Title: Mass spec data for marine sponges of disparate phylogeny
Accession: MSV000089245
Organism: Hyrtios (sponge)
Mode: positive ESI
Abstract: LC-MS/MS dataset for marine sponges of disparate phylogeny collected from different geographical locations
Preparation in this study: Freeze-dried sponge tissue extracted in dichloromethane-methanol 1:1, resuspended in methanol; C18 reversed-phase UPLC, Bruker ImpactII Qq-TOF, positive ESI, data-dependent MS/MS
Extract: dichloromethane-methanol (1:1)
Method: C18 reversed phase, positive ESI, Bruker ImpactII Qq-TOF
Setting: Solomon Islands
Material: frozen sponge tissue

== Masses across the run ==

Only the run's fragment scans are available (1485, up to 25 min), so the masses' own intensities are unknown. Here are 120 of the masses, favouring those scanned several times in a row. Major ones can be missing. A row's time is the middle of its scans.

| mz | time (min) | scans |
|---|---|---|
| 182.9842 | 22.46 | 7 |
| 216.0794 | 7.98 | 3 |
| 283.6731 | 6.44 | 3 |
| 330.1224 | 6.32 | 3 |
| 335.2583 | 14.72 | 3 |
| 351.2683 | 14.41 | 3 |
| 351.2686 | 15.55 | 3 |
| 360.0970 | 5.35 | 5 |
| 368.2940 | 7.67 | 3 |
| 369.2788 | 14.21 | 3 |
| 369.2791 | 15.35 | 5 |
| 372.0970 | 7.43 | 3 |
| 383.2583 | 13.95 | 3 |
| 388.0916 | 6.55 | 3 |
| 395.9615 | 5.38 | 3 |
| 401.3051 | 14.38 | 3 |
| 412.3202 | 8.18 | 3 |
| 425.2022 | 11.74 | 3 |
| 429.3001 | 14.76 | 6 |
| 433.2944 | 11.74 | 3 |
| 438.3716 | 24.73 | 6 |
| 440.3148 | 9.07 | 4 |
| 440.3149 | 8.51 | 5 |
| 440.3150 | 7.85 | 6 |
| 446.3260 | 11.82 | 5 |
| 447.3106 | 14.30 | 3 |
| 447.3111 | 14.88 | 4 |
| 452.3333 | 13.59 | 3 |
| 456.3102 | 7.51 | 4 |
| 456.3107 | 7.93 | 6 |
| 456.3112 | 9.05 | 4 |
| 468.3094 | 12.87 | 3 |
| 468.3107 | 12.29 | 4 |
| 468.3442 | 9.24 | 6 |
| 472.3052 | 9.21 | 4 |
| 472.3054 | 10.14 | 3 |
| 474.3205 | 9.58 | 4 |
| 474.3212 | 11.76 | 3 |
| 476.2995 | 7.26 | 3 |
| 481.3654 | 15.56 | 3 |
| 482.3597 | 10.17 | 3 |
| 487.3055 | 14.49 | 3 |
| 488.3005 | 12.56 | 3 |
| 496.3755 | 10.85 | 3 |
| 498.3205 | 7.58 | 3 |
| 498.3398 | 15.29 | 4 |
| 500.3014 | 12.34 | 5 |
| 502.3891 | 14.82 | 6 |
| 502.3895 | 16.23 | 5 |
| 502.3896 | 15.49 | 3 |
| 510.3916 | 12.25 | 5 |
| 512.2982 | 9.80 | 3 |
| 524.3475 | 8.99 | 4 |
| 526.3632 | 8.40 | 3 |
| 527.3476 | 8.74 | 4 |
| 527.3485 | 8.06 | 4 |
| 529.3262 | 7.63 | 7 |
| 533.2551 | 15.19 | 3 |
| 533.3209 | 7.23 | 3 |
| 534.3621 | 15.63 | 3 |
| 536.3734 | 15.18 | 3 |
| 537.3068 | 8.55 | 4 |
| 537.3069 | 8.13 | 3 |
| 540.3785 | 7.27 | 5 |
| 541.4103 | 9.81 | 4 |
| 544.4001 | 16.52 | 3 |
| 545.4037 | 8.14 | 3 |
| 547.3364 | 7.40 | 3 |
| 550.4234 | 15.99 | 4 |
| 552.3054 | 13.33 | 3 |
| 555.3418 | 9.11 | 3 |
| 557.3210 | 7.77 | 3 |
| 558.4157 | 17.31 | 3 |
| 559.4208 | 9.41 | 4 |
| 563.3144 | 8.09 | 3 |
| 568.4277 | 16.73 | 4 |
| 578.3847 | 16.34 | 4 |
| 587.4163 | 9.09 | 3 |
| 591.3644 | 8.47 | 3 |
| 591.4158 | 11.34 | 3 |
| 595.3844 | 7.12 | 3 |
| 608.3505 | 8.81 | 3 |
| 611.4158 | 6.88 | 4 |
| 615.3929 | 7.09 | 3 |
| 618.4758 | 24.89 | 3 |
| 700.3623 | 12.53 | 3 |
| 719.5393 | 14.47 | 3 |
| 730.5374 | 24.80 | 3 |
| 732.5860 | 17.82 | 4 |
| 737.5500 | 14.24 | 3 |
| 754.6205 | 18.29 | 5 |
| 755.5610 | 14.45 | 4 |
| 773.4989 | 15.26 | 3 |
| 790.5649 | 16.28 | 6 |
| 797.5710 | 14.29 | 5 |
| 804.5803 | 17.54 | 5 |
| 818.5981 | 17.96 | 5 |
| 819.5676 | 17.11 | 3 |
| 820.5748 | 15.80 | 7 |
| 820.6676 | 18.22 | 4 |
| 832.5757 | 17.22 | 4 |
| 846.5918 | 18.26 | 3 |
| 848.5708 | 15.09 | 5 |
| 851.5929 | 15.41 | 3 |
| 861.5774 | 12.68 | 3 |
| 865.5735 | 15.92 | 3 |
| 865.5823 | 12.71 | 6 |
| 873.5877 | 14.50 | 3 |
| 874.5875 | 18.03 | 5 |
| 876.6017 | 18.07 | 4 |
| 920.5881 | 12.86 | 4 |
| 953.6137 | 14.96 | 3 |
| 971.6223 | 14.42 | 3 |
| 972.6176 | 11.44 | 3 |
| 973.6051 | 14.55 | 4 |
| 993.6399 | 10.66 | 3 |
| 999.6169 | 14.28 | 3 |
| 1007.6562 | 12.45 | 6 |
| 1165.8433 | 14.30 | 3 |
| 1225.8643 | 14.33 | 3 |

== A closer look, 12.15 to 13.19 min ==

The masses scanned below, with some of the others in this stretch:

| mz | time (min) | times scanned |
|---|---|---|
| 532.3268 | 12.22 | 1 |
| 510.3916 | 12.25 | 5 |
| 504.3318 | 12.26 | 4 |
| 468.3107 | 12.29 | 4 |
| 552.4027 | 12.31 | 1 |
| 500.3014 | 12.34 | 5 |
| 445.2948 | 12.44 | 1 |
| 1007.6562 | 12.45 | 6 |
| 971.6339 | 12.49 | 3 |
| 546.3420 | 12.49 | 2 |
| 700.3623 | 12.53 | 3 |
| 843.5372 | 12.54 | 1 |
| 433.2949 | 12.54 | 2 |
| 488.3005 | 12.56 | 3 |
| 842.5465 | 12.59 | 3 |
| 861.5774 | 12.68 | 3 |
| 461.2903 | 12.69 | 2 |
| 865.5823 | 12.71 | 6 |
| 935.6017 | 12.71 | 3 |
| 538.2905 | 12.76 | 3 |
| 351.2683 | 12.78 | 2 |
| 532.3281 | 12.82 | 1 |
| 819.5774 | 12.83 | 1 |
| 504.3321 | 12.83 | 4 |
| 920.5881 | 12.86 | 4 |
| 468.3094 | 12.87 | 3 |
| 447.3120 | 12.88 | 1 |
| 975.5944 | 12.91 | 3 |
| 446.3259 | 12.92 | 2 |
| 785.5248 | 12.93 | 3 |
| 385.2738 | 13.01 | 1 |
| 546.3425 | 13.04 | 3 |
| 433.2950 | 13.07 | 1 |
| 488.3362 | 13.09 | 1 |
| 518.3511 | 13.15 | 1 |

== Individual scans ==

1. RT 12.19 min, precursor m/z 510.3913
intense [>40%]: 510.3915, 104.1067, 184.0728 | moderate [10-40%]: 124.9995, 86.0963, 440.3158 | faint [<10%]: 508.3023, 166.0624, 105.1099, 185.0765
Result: LPC O-18:0, C26H56NO6P, [M+H]+ (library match). Branching and the place of the chain on the backbone are not determined.
Assigned peaks:
  510.3915: C26H57NO6P+ (precursor)
  184.0728: C5H15NO4P+
  166.0624: C5H13NO3P+
  124.9995: C2H6O4P+
  104.1067: C5H14NO+
  86.0963: C5H12N+

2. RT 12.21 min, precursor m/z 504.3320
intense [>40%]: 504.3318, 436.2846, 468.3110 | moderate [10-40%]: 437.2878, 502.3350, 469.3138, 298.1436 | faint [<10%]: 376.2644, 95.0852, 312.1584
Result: C29H46NO6+; most likely C29H45NO6 as [M+H]+. No structure assigned.
Assigned peaks:
  504.3318: C29H46NO6+ (precursor)
  468.3110: C29H42NO4+ loss of 2 H2O
  436.2846: C28H38NO3+
  376.2644: C26H34NO+
  95.0852: C7H11+

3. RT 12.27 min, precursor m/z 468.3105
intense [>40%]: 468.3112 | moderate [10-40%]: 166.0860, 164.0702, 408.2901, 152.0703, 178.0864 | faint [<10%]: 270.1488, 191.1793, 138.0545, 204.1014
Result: C29H42NO4+; most likely C29H41NO4 as [M+H]+. No structure assigned.
Assigned peaks:
  468.3112: C29H42NO4+ (precursor)
  408.2901: C27H38NO2+ loss of C2H4O2
  270.1488: C17H20NO2+
  204.1014: C12H14NO2+
  178.0864: C10H12NO2+
  166.0860: C9H12NO2+
  164.0702: C9H10NO2+
  152.0703: C8H10NO2+
  138.0545: C7H8NO2+

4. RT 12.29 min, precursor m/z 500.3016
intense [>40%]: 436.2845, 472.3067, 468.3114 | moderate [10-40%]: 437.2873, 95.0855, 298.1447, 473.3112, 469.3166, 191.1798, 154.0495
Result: C29H42NO6+; most likely C29H41NO6 as [M+H]+. No structure assigned.
Assigned peaks:
  472.3067: C28H42NO5+ loss of CO
  436.2845: C28H38NO3+ loss of CH2O2 + H2O
  298.1447: C18H20NO3+
  154.0495: C7H8NO3+
  95.0855: C7H11+
Candidates for C29H41NO6 [M+H]+, with the chance of each:
  SMTP-5, CC(C)=CCCC(C)=CCCC1(C)Oc2c(c(O)cc3c2CN(C(CC(C)C)C(=O)O)C3=O)CC1O 0.13
  SMTP-10L, CCC(C)C(C(=O)O)N1Cc2c(cc(O)c3c2OC(C)(CCC=C(C)CCC=C(C)C)C(O)C3)C1=O 0.05
  other 0.82

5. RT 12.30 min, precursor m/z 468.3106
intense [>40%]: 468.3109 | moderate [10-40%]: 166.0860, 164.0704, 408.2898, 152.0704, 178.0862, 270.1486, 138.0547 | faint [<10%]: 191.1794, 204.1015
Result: C29H42NO4+; most likely C29H41NO4 as [M+H]+. No structure assigned. Class: Prenol lipids.
Assigned peaks:
  468.3109: C29H42NO4+ (precursor)
  408.2898: C27H38NO2+ loss of C2H4O2
  270.1486: C17H20NO2+
  204.1015: C12H14NO2+
  178.0862: C10H12NO2+
  166.0860: C9H12NO2+
  164.0704: C9H10NO2+
  152.0704: C8H10NO2+
  138.0547: C7H8NO2+

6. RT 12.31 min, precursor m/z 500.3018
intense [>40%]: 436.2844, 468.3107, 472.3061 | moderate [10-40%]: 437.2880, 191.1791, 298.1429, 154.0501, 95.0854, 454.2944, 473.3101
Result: C29H42NO6+; most likely C29H41NO6 as [M+H]+. No structure assigned.
Assigned peaks:
  472.3061: C28H42NO5+ loss of CO
  454.2944: C28H40NO4+ loss of CH2O2
  436.2844: C28H38NO3+ loss of CH2O2 + H2O
  298.1429: C18H20NO3+
  154.0501: C7H8NO3+
  95.0854: C7H11+
Candidates for C29H41NO6 [M+H]+, with the chance of each:
  SMTP-5, CC(C)=CCCC(C)=CCCC1(C)Oc2c(c(O)cc3c2CN(C(CC(C)C)C(=O)O)C3=O)CC1O 0.13
  SMTP-10L, CCC(C)C(C(=O)O)N1Cc2c(cc(O)c3c2OC(C)(CCC=C(C)CCC=C(C)C)C(O)C3)C1=O 0.05
  other 0.82

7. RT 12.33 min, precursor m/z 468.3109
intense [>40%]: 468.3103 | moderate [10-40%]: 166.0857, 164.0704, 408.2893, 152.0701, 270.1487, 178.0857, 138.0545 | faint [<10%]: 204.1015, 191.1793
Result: C29H42NO4+; most likely C29H41NO4 as [M+H]+. No structure assigned. Class: Prenol lipids.
Assigned peaks:
  468.3103: C29H42NO4+ (precursor)
  408.2893: C27H38NO2+ loss of C2H4O2
  270.1487: C17H20NO2+
  204.1015: C12H14NO2+
  178.0857: C10H12NO2+
  166.0857: C9H12NO2+
  164.0704: C9H10NO2+
  152.0701: C8H10NO2+
  138.0545: C7H8NO2+

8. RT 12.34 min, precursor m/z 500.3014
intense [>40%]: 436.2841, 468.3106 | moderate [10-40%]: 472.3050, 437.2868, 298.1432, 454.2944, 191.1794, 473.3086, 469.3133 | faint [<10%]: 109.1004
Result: C29H42NO6+; most likely C29H41NO6 as [M+H]+. No structure assigned.
Assigned peaks:
  472.3050: C28H42NO5+ loss of CO
  454.2944: C28H40NO4+ loss of CH2O2
  436.2841: C28H38NO3+ loss of CH2O2 + H2O
  298.1432: C18H20NO3+
  109.1004: C8H13+
Candidates for C29H41NO6 [M+H]+, with the chance of each:
  SMTP-5, CC(C)=CCCC(C)=CCCC1(C)Oc2c(c(O)cc3c2CN(C(CC(C)C)C(=O)O)C3=O)CC1O 0.13
  SMTP-10L, CCC(C)C(C(=O)O)N1Cc2c(cc(O)c3c2OC(C)(CCC=C(C)CCC=C(C)C)C(O)C3)C1=O 0.05
  other 0.82

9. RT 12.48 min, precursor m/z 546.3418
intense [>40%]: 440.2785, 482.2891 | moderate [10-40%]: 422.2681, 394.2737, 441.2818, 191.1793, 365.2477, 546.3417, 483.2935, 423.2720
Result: [M+H]+ of C31H47NO7; a weak lead is COC1CC2C3(C)CCC4C(C)(C)CCCC4(C)C3CC(OC(C)=O)C2(C)C2=C1C(=O)N(CC(=O)O)C2OC or something close to it. Class: Prenol lipids.
Assigned peaks:
  546.3417: C31H48NO7+ (precursor)
  482.2891: C29H40NO5+
  440.2785: C27H38NO4+
  394.2737: C26H36NO2+
  365.2477: C25H33O2+
Candidates for C31H47NO7 [M+H]+, with the chance of each:
  COC1CC2C3(C)CCC4C(C)(C)CCCC4(C)C3CC(OC(C)=O)C2(C)C2=C1C(=O)N(CC(=O)O)C2OC 0.19
  other 0.81

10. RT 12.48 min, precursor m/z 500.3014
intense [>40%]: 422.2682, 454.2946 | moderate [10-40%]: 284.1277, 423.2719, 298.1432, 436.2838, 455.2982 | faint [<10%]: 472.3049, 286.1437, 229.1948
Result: C29H42NO6+; most likely C29H41NO6 as [M+H]+. No structure assigned.
Assigned peaks:
  472.3049: C28H42NO5+ loss of CO
  454.2946: C28H40NO4+ loss of CH2O2
  436.2838: C28H38NO3+ loss of CH2O2 + H2O
  422.2682: C27H36NO3+ loss of C2H6O3
  298.1432: C18H20NO3+
  286.1437: C17H20NO3+
  284.1277: C17H18NO3+
  229.1948: C17H25+

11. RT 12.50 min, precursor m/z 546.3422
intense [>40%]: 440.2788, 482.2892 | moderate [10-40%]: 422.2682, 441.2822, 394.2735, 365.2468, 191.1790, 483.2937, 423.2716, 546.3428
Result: [M+H]+ of C31H47NO7; a weak lead is COC1CC2C3(C)CCC4C(C)(C)CCCC4(C)C3CC(OC(C)=O)C2(C)C2=C1C(=O)N(CC(=O)O)C2OC or something close to it. Class: Prenol lipids.
Assigned peaks:
  546.3428: C31H48NO7+ (precursor)
  482.2892: C29H40NO5+
  440.2788: C27H38NO4+
  394.2735: C26H36NO2+
  365.2468: C25H33O2+
Candidates for C31H47NO7 [M+H]+, with the chance of each:
  COC1CC2C3(C)CCC4C(C)(C)CCCC4(C)C3CC(OC(C)=O)C2(C)C2=C1C(=O)N(CC(=O)O)C2OC 0.19
  other 0.81

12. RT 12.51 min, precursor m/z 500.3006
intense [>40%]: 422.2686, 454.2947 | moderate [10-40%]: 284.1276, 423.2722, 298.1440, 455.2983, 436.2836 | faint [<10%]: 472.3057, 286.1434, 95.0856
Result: C29H42NO6+; most likely C29H41NO6 as [M+H]+. No structure assigned.
Assigned peaks:
  472.3057: C28H42NO5+ loss of CO
  454.2947: C28H40NO4+ loss of CH2O2
  436.2836: C28H38NO3+ loss of CH2O2 + H2O
  422.2686: C27H36NO3+ loss of C2H6O3
  298.1440: C18H20NO3+
  286.1434: C17H20NO3+
  284.1276: C17H18NO3+
  95.0856: C7H11+

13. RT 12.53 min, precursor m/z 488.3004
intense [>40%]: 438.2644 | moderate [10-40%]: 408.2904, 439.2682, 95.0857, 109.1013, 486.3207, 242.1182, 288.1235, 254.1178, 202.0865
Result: C28H42NO6+; most likely C28H41NO6 as [M+H]+. No structure assigned.
Assigned peaks:
  438.2644: C27H36NO4+
  408.2904: C27H38NO2+ loss of CH4O4
  288.1235: C16H18NO4+
  254.1178: C16H16NO2+
  242.1182: C15H16NO2+
  202.0865: C12H12NO2+
  109.1013: C8H13+
  95.0857: C7H11+

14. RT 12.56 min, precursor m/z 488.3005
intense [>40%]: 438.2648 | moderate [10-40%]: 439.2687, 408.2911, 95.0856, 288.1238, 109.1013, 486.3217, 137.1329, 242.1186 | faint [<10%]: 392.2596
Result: C28H42NO6+; most likely C28H41NO6 as [M+H]+. No structure assigned.
Assigned peaks:
  438.2648: C27H36NO4+
  408.2911: C27H38NO2+ loss of CH4O4
  392.2596: C26H34NO2+
  288.1238: C16H18NO4+
  242.1186: C15H16NO2+
  137.1329: C10H17+
  109.1013: C8H13+
  95.0856: C7H11+

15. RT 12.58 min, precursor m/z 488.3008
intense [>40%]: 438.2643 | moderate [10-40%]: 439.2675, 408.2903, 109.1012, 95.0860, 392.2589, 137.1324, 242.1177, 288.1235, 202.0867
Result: C28H42NO6+; most likely C28H41NO6 as [M+H]+. No structure assigned.
Assigned peaks:
  438.2643: C27H36NO4+
  408.2903: C27H38NO2+ loss of CH4O4
  392.2589: C26H34NO2+
  288.1235: C16H18NO4+
  242.1177: C15H16NO2+
  202.0867: C12H12NO2+
  137.1324: C10H17+
  109.1012: C8H13+
  95.0860: C7H11+

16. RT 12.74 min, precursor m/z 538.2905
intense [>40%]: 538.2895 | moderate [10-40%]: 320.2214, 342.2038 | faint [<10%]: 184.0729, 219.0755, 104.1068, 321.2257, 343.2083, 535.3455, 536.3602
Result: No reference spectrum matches. Tentative formulas, best first: C26H46NNaO7P+, score 0.52. The first would be C26H46NO7P as [M+Na]+. If C26H46NNaO7P+: peaks explained: 219.0755 C7H17NaO4P+, 104.1068 C5H14NO+.

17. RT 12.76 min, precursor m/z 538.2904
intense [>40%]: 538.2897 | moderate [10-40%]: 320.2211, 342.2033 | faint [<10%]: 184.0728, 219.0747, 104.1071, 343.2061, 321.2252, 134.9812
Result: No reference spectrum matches. Tentative formulas, best first: C26H46NNaO7P+, score 0.57. The first would be C26H46NO7P as [M+Na]+. If C26H46NNaO7P+: peaks explained: 219.0747 C7H17NaO4P+, 134.9812 CH5NaO4P+, 104.1071 C5H14NO+.

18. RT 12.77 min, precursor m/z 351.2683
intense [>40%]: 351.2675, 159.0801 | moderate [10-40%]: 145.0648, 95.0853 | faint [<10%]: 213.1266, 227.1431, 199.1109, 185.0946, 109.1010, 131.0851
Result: The ion is C25H35O+.
Assigned peaks:
  351.2675: C25H35O+ (precursor)
  227.1431: C16H19O+
  213.1266: C15H17O+
  199.1109: C14H15O+
  185.0946: C13H13O+
  159.0801: C11H11O+
  145.0648: C10H9O+
  131.0851: C10H11+
  109.1010: C8H13+
  95.0853: C7H11+

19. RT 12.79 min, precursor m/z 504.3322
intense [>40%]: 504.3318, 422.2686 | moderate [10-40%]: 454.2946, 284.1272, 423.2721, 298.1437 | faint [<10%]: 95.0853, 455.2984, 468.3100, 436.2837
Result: C29H46NO6+; most likely C29H45NO6 as [M+H]+. No structure assigned.
Assigned peaks:
  504.3318: C29H46NO6+ (precursor)
  468.3100: C29H42NO4+ loss of 2 H2O
  454.2946: C28H40NO4+
  436.2837: C28H38NO3+
  422.2686: C27H36NO3+
  95.0853: C7H11+

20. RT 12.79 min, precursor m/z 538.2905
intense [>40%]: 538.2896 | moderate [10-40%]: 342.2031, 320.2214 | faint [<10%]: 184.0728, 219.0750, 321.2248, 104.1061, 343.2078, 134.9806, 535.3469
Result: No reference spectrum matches. Tentative formulas, best first: C28H45NO7P+, score 0.09. Fragments with one fitting formula: 104.1061 C5H14NO+. Possible markers: 104.1061 (choline).

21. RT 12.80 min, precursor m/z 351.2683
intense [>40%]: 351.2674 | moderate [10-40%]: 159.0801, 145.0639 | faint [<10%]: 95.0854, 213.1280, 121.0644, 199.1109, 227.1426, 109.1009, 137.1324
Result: The ion is C25H35O+.
Assigned peaks:
  351.2674: C25H35O+ (precursor)
  227.1426: C16H19O+
  213.1280: C15H17O+
  199.1109: C14H15O+
  159.0801: C11H11O+
  145.0639: C10H9O+
  137.1324: C10H17+
  121.0644: C8H9O+
  109.1009: C8H13+
  95.0854: C7H11+

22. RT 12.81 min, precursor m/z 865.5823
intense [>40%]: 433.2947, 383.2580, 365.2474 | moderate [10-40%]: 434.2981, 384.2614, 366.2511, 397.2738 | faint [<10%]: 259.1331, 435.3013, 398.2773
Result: The ion is C52H81O10+.
Assigned peaks:
  433.2947: C26H41O5+
  397.2738: C26H37O3+
  383.2580: C25H35O3+
  365.2474: C25H33O2+
  259.1331: C16H19O3+

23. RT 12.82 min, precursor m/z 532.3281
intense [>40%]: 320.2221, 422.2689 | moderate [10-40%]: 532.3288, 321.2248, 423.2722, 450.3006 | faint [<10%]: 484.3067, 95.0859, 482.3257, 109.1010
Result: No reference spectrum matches. Tentative formulas, best first: C30H46NO7+, score 0.41. Fragments with one fitting formula: 95.0859 C7H11+.

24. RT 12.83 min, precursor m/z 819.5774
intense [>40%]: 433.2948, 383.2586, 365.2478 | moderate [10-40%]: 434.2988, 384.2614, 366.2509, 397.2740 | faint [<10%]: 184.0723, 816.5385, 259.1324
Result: Best ion formula, uncertain: C50H76N4NaO4+. This ion alone may not settle the call.
Assigned peaks:
  397.2740: C26H37O3+
  383.2586: C25H35O3+
  365.2478: C25H33O2+
  259.1324: C16H19O3+

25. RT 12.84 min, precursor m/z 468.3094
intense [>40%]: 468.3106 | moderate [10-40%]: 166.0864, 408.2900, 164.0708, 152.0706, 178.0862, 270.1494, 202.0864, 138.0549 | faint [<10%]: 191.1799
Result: C29H42NO4+; most likely C29H41NO4 as [M+H]+. No structure assigned. Class: Prenol lipids.
Assigned peaks:
  468.3106: C29H42NO4+ (precursor)
  408.2900: C27H38NO2+ loss of C2H4O2
  270.1494: C17H20NO2+
  202.0864: C12H12NO2+
  178.0862: C10H12NO2+
  166.0864: C9H12NO2+
  164.0708: C9H10NO2+
  152.0706: C8H10NO2+
  138.0549: C7H8NO2+

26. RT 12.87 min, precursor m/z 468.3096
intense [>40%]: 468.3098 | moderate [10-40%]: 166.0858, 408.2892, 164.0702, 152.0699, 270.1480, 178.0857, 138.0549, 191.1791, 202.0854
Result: C29H42NO4+; most likely C29H41NO4 as [M+H]+. No structure assigned.
Assigned peaks:
  468.3098: C29H42NO4+ (precursor)
  408.2892: C27H38NO2+ loss of C2H4O2
  270.1480: C17H20NO2+
  202.0854: C12H12NO2+
  178.0857: C10H12NO2+
  166.0858: C9H12NO2+
  164.0702: C9H10NO2+
  152.0699: C8H10NO2+
  138.0549: C7H8NO2+

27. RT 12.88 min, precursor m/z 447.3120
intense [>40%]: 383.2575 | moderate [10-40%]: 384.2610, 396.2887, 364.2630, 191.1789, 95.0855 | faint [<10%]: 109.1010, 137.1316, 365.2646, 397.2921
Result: C27H43O5+; most likely C27H42O5 as [M+H]+. No structure assigned.
Assigned peaks:
  383.2575: C25H35O3+
  137.1316: C10H17+
  109.1010: C8H13+
  95.0855: C7H11+

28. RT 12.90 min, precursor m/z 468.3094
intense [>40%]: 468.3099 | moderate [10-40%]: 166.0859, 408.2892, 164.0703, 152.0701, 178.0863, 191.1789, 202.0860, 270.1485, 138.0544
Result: C29H42NO4+; most likely C29H41NO4 as [M+H]+. No structure assigned. Class: Prenol lipids.
Assigned peaks:
  468.3099: C29H42NO4+ (precursor)
  408.2892: C27H38NO2+ loss of C2H4O2
  270.1485: C17H20NO2+
  202.0860: C12H12NO2+
  178.0863: C10H12NO2+
  166.0859: C9H12NO2+
  164.0703: C9H10NO2+
  152.0701: C8H10NO2+
  138.0544: C7H8NO2+

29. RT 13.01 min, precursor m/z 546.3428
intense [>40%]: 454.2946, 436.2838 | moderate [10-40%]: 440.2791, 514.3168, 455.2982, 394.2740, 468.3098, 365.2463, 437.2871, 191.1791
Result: [M+H]+ of C31H47NO7; a weak lead is COC1CC2C3(C)CCC4C(C)(C)CCCC4(C)C3CC(OC(C)=O)C2(C)C2=C1C(=O)N(CC(=O)O)C2OC or something close to it.
Assigned peaks:
  514.3168: C30H44NO6+ loss of CH4O
  468.3098: C29H42NO4+ loss of C2H6O3
  454.2946: C28H40NO4+ loss of C3H8O3
  440.2791: C27H38NO4+
  436.2838: C28H38NO3+
  394.2740: C26H36NO2+
  365.2463: C25H33O2+
Candidates for C31H47NO7 [M+H]+, with the chance of each:
  COC1CC2C3(C)CCC4C(C)(C)CCCC4(C)C3CC(OC(C)=O)C2(C)C2=C1C(=O)N(CC(=O)O)C2OC 0.39
  other 0.61

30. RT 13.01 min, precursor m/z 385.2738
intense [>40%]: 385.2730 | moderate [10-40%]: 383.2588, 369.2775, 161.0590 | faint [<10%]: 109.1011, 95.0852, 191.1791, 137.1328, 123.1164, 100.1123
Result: The ion is C25H37O3+.
Assigned peaks:
  385.2730: C25H37O3+ (precursor)
  161.0590: C10H9O2+
  137.1328: C10H17+
  123.1164: C9H15+
  109.1011: C8H13+
  95.0852: C7H11+

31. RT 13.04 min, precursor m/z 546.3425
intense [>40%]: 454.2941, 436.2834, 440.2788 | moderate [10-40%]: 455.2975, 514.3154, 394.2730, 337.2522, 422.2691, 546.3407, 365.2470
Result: [M+H]+ of C31H47NO7; a weak lead is COC1CC2C3(C)CCC4C(C)(C)CCCC4(C)C3CC(OC(C)=O)C2(C)C2=C1C(=O)N(CC(=O)O)C2OC or something close to it. Class: Prenol lipids.
Assigned peaks:
  546.3407: C31H48NO7+ (precursor)
  514.3154: C30H44NO6+ loss of CH4O
  454.2941: C28H40NO4+ loss of C3H8O3
  440.2788: C27H38NO4+
  436.2834: C28H38NO3+
  394.2730: C26H36NO2+
  365.2470: C25H33O2+
  337.2522: C24H33O+
Candidates for C31H47NO7 [M+H]+, with the chance of each:
  COC1CC2C3(C)CCC4C(C)(C)CCCC4(C)C3CC(OC(C)=O)C2(C)C2=C1C(=O)N(CC(=O)O)C2OC 0.39
  other 0.61

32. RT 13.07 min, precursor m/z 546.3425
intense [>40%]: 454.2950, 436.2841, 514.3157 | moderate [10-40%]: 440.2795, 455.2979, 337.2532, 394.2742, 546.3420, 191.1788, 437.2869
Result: [M+H]+ of C31H47NO7; a weak lead is COC1CC2C3(C)CCC4C(C)(C)CCCC4(C)C3CC(OC(C)=O)C2(C)C2=C1C(=O)N(CC(=O)O)C2OC or something close to it. Class: Prenol lipids.
Assigned peaks:
  546.3420: C31H48NO7+ (precursor)
  514.3157: C30H44NO6+ loss of CH4O
  454.2950: C28H40NO4+ loss of C3H8O3
  440.2795: C27H38NO4+
  436.2841: C28H38NO3+
  394.2742: C26H36NO2+
  337.2532: C24H33O+
Candidates for C31H47NO7 [M+H]+, with the chance of each:
  COC1CC2C3(C)CCC4C(C)(C)CCCC4(C)C3CC(OC(C)=O)C2(C)C2=C1C(=O)N(CC(=O)O)C2OC 0.39
  other 0.61

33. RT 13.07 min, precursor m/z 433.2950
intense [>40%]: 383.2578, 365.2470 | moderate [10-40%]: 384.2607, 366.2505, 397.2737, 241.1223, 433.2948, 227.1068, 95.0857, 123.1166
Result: C26H41O5+; most likely C26H40O5 as [M+H]+. No structure assigned.
Assigned peaks:
  433.2948: C26H41O5+ (precursor)
  397.2737: C26H37O3+ loss of 2 H2O
  383.2578: C25H35O3+
  365.2470: C25H33O2+
  227.1068: C15H15O2+
  123.1166: C9H15+
  95.0857: C7H11+

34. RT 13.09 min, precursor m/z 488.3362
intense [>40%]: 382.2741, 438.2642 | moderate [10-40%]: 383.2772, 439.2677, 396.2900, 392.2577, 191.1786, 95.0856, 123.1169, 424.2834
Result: [M+H]+ of C29H45NO5; a weak lead is COC1CC2C3(C)CCC4C(C)(C)CCCC4(C)C3CC(OC(C)=O)C2(C)C2=C1C(OC)NC2=O or something close to it.
Assigned peaks:
  424.2834: C27H38NO3+
  396.2900: C26H38NO2+ loss of C3H8O3
  392.2577: C26H34NO2+
  382.2741: C25H36NO2+
  123.1169: C9H15+
  95.0856: C7H11+
Candidates for C29H45NO5 [M+H]+, with the chance of each:
  COC1CC2C3(C)CCC4C(C)(C)CCCC4(C)C3CC(OC(C)=O)C2(C)C2=C1C(OC)NC2=O 0.35
  other 0.65

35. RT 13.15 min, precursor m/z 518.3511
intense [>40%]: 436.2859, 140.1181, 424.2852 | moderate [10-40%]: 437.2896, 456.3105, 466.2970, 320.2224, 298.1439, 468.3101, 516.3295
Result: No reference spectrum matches. Tentative formulas, best first: C30H48NO6+, score 0.11.

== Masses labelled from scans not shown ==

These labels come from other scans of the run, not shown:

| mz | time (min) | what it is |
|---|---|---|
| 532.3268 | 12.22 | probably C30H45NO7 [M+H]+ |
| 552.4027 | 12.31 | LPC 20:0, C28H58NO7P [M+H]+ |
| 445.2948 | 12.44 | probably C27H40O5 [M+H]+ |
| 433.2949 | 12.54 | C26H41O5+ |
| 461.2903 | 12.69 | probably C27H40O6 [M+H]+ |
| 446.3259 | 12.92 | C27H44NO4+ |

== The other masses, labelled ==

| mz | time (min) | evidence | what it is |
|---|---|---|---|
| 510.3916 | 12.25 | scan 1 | putatively LPC O-18:0, C26H56NO6P [M+H]+ |
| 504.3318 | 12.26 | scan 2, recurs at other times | probably C29H45NO6 [M+H]+ (perhaps background, or a peak's tail) |
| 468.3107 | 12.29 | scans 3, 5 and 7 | probably C29H41NO4 [M+H]+ |
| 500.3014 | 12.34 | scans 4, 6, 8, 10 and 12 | probably C29H41NO6 [M+H]+ |
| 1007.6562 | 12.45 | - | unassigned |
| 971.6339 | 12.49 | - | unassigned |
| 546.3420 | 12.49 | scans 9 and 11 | tentatively COC1CC2C3(C)CCC4C(C)(C)CCCC4(C)C3CC(OC(C)=O)C2(C)C2=C1C(=O)N(CC(=O)O)C2OC or an isomer, C31H47NO7 [M+H]+ |
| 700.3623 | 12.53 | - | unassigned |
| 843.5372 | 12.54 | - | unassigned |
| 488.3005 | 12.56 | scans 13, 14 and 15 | probably C28H41NO6 [M+H]+ |
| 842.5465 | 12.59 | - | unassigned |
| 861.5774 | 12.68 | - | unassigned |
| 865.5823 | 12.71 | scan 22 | C52H81O10+ |
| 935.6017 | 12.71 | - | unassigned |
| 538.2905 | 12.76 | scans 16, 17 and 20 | unassigned |
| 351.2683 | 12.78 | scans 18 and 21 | C25H35O+ |
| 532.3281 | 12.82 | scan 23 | unassigned |
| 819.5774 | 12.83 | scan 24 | tentatively C50H76N4NaO4+ |
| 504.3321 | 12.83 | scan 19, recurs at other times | probably C29H45NO6 [M+H]+ (perhaps background, or a peak's tail) |
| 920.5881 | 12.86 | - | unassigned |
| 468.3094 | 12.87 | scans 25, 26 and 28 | probably C29H41NO4 [M+H]+ |
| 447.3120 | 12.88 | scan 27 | probably C27H42O5 [M+H]+ |
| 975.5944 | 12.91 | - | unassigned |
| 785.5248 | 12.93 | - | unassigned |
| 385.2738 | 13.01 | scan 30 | C25H37O3+ |
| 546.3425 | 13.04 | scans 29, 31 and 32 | tentatively COC1CC2C3(C)CCC4C(C)(C)CCCC4(C)C3CC(OC(C)=O)C2(C)C2=C1C(=O)N(CC(=O)O)C2OC or an isomer, C31H47NO7 [M+H]+ |
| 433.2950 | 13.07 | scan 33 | probably C26H40O5 [M+H]+ |
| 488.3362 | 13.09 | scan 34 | tentatively COC1CC2C3(C)CCC4C(C)(C)CCCC4(C)C3CC(OC(C)=O)C2(C)C2=C1C(OC)NC2=O or an isomer, C29H45NO5 [M+H]+ |
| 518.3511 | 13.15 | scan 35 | unassigned |